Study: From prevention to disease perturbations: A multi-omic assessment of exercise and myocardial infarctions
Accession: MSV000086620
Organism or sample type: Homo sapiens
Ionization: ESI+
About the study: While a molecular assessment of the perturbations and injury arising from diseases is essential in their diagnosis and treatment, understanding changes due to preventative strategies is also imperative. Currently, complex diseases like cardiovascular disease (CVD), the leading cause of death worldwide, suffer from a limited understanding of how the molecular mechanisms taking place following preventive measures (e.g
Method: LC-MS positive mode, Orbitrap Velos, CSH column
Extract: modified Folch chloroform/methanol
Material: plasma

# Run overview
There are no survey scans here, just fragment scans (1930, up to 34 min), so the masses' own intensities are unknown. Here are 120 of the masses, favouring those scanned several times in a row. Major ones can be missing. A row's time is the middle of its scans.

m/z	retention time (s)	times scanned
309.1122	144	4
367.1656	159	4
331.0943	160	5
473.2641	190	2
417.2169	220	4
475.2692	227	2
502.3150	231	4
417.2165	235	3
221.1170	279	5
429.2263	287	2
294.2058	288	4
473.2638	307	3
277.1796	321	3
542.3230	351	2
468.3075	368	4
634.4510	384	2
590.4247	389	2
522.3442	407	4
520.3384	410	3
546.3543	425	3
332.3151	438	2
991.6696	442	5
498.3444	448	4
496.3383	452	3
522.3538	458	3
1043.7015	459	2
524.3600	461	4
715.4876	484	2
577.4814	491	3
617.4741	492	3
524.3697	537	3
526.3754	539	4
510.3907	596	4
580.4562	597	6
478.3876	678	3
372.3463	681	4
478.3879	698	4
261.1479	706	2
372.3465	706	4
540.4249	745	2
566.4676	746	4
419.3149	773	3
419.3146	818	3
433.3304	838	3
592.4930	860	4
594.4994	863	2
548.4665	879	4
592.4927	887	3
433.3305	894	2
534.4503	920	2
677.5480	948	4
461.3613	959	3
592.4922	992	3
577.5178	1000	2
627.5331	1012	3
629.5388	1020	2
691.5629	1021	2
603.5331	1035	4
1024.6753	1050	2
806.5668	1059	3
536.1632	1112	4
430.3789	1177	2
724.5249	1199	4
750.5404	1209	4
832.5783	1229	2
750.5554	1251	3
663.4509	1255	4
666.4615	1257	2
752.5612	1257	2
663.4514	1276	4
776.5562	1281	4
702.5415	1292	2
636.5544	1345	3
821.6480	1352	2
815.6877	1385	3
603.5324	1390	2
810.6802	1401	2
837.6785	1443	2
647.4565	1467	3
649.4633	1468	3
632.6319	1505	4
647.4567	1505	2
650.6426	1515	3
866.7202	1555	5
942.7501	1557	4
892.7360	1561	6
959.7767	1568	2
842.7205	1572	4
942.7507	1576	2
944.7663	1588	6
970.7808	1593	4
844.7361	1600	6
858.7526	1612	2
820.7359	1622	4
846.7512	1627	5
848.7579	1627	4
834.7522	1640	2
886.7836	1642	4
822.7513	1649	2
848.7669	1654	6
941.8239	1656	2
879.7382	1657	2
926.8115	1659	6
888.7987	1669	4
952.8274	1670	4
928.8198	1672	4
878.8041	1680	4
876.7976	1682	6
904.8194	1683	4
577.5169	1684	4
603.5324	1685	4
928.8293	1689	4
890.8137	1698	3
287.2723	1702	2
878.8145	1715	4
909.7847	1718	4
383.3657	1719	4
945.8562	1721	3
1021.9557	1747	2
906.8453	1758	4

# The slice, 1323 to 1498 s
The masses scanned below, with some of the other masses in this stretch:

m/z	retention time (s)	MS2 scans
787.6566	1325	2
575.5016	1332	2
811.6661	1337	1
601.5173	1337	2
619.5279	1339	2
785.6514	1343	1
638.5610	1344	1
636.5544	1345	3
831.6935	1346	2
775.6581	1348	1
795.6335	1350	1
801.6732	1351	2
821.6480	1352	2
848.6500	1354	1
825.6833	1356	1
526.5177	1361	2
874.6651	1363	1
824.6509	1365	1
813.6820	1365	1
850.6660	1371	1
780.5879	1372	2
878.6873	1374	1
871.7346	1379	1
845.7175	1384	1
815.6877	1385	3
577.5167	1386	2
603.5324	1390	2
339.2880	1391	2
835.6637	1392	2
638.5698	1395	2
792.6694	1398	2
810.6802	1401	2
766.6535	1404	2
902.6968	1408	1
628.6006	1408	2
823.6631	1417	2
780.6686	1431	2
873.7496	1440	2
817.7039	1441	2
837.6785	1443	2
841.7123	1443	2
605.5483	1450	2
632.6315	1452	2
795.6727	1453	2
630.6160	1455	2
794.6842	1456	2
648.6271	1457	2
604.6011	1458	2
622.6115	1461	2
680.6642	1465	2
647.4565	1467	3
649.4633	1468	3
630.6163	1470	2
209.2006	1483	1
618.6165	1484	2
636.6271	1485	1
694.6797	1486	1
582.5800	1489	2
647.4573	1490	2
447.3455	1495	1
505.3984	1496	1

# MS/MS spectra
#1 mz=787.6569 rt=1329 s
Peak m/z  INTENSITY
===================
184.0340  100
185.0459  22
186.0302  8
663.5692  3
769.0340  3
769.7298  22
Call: Ion formula probably C45H90N2O6P+. The selected precursor is its M+2 isotope peak.

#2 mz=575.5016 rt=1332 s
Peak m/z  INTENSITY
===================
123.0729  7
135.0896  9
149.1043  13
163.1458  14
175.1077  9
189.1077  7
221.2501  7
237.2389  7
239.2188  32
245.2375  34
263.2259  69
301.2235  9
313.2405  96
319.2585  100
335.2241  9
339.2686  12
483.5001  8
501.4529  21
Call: Ion formula probably C37H67O4+. This scan alone may not settle the call. Some main peaks are unassigned, so the spectrum may be mixed.

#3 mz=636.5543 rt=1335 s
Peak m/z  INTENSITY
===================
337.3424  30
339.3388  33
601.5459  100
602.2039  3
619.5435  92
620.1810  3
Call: Ion formula probably C39H74NO5+. Some main peaks are unassigned, so the spectrum may be mixed.

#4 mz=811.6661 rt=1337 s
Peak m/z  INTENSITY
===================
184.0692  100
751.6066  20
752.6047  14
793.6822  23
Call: Ion formula probably C47H92N2O6P+.

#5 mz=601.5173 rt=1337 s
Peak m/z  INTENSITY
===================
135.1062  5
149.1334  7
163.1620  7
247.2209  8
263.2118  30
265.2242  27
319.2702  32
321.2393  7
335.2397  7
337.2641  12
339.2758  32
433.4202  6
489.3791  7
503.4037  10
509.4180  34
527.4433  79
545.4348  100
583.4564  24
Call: Ion formula probably C39H69O4+. This scan alone may not settle the call. Some main peaks are unassigned, so the spectrum may be mixed.

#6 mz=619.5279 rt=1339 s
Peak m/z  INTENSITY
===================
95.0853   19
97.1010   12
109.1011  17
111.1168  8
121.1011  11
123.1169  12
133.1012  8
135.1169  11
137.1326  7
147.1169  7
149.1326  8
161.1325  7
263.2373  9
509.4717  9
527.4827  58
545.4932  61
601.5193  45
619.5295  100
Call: Losses from the precursor: H2O to 601.5193. Ion formula probably C39H71O5+.

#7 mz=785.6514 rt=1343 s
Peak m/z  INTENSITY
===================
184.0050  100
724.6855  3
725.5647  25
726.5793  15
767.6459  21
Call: Losses from the precursor: C3H9N to 726.5793. Ion formula probably C45H90N2O6P+. This scan alone may not settle the call.

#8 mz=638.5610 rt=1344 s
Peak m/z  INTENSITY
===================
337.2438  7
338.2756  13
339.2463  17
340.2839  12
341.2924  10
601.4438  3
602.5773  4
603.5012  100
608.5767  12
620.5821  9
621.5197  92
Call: Ion formula probably C39H74NO5+. The selected precursor is its M+2 isotope peak.

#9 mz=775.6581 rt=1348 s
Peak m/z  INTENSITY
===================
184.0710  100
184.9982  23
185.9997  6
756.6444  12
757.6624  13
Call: Ion formula probably C44H90N2O6P+. The selected precursor is its M+2 isotope peak.

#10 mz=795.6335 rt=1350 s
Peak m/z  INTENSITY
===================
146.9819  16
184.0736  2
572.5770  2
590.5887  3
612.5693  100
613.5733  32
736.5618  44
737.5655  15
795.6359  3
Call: Losses from the precursor: C3H9N to 736.5618. Ion C44H89N2NaO6P+, likely [M+Na]+ of C44H89N2O6P; structure open. Likely class: Sphingolipids.

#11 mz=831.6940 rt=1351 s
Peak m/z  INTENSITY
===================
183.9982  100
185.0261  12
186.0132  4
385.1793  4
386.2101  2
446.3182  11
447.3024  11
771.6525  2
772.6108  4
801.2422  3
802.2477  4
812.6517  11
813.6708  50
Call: Ion formula probably C47H96N2O7P+. This scan alone may not settle the call. Some main peaks are unassigned, so the spectrum may be mixed.

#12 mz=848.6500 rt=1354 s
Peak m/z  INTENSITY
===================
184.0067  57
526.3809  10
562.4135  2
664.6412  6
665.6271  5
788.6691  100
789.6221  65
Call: Ion C50H91NO7P+, likely [M+H]+ of C50H90NO7P; structure open. This scan alone may not settle the call.

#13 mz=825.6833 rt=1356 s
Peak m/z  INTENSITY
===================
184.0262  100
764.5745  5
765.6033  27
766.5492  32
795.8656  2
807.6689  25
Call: Composition C48H94N2O6P+; not identified further. This scan alone may not settle the call.

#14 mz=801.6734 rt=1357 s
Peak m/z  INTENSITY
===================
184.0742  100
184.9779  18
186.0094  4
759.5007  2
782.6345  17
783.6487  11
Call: Ion formula probably C46H92N2O6P+. The selected precursor is its M+2 isotope peak.

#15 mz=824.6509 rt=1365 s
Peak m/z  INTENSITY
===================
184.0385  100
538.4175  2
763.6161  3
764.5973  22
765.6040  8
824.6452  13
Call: Ion C48H91NO7P+, likely [M+H]+ of C48H90NO7P; structure open. This scan alone may not settle the call.

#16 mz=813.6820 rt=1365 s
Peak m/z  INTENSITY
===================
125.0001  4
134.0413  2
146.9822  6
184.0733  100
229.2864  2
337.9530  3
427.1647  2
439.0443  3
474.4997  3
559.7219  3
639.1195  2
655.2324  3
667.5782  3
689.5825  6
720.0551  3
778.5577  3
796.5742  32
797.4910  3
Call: Ion C47H94N2O6P+, likely [M+H]+ of C47H93N2O6P; structure open. This scan alone may not settle the call.

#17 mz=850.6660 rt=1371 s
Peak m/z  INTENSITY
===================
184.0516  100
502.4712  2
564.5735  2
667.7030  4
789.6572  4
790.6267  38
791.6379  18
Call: Likely the lipid PC O-42:5 (C50H92NO7P, [M+H]+). This scan alone may not settle the call.

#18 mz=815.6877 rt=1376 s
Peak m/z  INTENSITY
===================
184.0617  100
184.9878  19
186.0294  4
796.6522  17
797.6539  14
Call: Ion formula probably C47H94N2O6P+. The selected precursor is its M+2 isotope peak.

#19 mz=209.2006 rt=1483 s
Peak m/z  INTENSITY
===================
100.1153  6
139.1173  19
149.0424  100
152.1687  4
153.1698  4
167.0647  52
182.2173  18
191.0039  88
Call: Composition C13H25N2+; not identified further. This scan alone may not settle the call. Some main peaks are unassigned, so the spectrum may be mixed.

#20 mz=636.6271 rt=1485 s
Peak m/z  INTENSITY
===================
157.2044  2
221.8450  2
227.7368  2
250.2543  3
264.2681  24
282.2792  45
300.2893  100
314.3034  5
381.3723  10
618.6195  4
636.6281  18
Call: Composition C41H82NO3+; not identified further. Likely class: Sphingolipids.

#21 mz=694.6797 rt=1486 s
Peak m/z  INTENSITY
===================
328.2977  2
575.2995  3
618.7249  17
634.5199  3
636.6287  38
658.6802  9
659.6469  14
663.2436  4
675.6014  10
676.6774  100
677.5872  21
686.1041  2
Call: Likely inorganic or metal-containing ion.

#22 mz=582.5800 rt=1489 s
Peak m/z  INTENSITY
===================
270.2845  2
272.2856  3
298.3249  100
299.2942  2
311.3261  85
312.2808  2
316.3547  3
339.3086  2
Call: Ion formula probably C37H76NO3+. This scan alone may not settle the call.

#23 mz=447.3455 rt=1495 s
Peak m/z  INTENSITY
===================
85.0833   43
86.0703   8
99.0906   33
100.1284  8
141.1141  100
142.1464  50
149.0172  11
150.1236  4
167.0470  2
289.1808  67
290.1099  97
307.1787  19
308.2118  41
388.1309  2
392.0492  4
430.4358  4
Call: Ion formula probably C28H47O4+. This scan alone may not settle the call. Some main peaks are unassigned, so the spectrum may be mixed.

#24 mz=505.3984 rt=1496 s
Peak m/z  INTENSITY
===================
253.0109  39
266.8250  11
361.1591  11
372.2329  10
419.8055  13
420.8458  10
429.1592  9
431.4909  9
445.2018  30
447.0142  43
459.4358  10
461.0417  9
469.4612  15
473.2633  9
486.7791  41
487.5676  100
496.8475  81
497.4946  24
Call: Ion formula probably C30H53N2O4+. This scan alone may not settle the call. Some main peaks are unassigned, so the spectrum may be mixed.

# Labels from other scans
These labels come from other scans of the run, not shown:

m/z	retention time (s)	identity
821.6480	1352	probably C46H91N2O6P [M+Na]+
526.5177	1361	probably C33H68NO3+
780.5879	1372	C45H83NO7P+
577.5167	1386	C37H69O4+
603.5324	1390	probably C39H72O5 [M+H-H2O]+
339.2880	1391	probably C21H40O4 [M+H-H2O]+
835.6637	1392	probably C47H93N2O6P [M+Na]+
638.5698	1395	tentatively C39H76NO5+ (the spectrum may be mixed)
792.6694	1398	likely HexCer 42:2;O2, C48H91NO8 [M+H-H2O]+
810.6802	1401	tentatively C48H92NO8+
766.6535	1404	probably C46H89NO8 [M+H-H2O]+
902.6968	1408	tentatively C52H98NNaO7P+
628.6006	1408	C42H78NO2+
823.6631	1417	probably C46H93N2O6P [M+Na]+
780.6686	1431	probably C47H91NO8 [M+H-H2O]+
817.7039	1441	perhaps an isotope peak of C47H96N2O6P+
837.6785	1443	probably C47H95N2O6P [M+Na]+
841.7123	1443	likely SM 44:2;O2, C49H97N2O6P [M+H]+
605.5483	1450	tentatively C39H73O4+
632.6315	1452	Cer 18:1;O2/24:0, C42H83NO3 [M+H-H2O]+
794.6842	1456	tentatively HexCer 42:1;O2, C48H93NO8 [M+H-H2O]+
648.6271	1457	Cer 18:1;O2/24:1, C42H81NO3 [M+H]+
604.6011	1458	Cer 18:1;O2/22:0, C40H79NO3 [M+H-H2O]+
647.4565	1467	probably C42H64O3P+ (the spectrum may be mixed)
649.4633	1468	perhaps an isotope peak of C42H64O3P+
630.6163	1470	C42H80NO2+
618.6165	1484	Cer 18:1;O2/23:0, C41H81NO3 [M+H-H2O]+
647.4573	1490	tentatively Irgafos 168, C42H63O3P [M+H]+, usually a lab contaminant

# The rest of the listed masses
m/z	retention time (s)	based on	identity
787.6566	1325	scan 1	perhaps an isotope peak of C45H90N2O6P+
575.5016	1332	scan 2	tentatively C37H67O4+ (the spectrum may be mixed)
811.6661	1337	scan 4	tentatively C47H92N2O6P+
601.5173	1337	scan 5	tentatively C39H69O4+ (the spectrum may be mixed)
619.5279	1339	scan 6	tentatively C39H71O5+
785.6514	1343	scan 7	tentatively C45H90N2O6P+
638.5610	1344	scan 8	perhaps an isotope peak of C39H74NO5+
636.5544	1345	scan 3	tentatively C39H74NO5+ (the spectrum may be mixed)
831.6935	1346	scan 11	tentatively C47H96N2O7P+ (the spectrum may be mixed)
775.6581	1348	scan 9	perhaps an isotope peak of C44H90N2O6P+
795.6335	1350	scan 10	probably C44H89N2O6P [M+Na]+
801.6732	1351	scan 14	perhaps an isotope peak of C46H92N2O6P+
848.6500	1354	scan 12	probably C50H90NO7P [M+H]+
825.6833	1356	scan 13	probably C48H94N2O6P+
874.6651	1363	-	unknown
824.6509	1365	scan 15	probably C48H90NO7P [M+H]+
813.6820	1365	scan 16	probably C47H93N2O6P [M+H]+
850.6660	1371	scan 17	likely PC O-42:5, C50H92NO7P [M+H]+
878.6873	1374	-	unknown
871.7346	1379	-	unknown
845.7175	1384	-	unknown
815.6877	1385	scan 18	perhaps an isotope peak of C47H94N2O6P+
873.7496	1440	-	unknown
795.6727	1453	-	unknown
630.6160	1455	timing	probably [M+H-H2O]+ of the molecule that gives 648.6271 (Cer 18:1;O2/24:1)
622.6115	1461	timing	probably [M+H]+ of the molecule that gives 604.6011 (Cer 18:1;O2/22:0)
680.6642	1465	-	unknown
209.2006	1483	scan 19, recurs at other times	probably C13H25N2+ (the spectrum may be mixed) (perhaps background, or a peak's tail)
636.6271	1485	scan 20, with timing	probably [M+H]+ of the molecule that gives 618.6165 (Cer 18:1;O2/23:0)
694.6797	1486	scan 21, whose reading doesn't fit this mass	unknown
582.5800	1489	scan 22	tentatively C37H76NO3+
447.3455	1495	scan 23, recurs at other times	tentatively C28H47O4+ (the spectrum may be mixed) (perhaps background, or a peak's tail)
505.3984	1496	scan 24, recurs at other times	tentatively C30H53N2O4+ (the spectrum may be mixed) (perhaps background, or a peak's tail)

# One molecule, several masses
- At 1457 s, 2 masses probably come from one molecule, Cer 18:1;O2/24:1 (C42H81NO3): 648.6271 [M+H]+ and 630.6160 [M+H-H2O]+.
- At 1458 s, 2 masses probably come from one molecule, Cer 18:1;O2/22:0 (C40H79NO3): 604.6011 [M+H-H2O]+ and 622.6115 [M+H]+.
- At 1484 s, 2 masses probably come from one molecule, Cer 18:1;O2/23:0 (C41H81NO3): 618.6165 [M+H-H2O]+ and 636.6271 [M+H]+.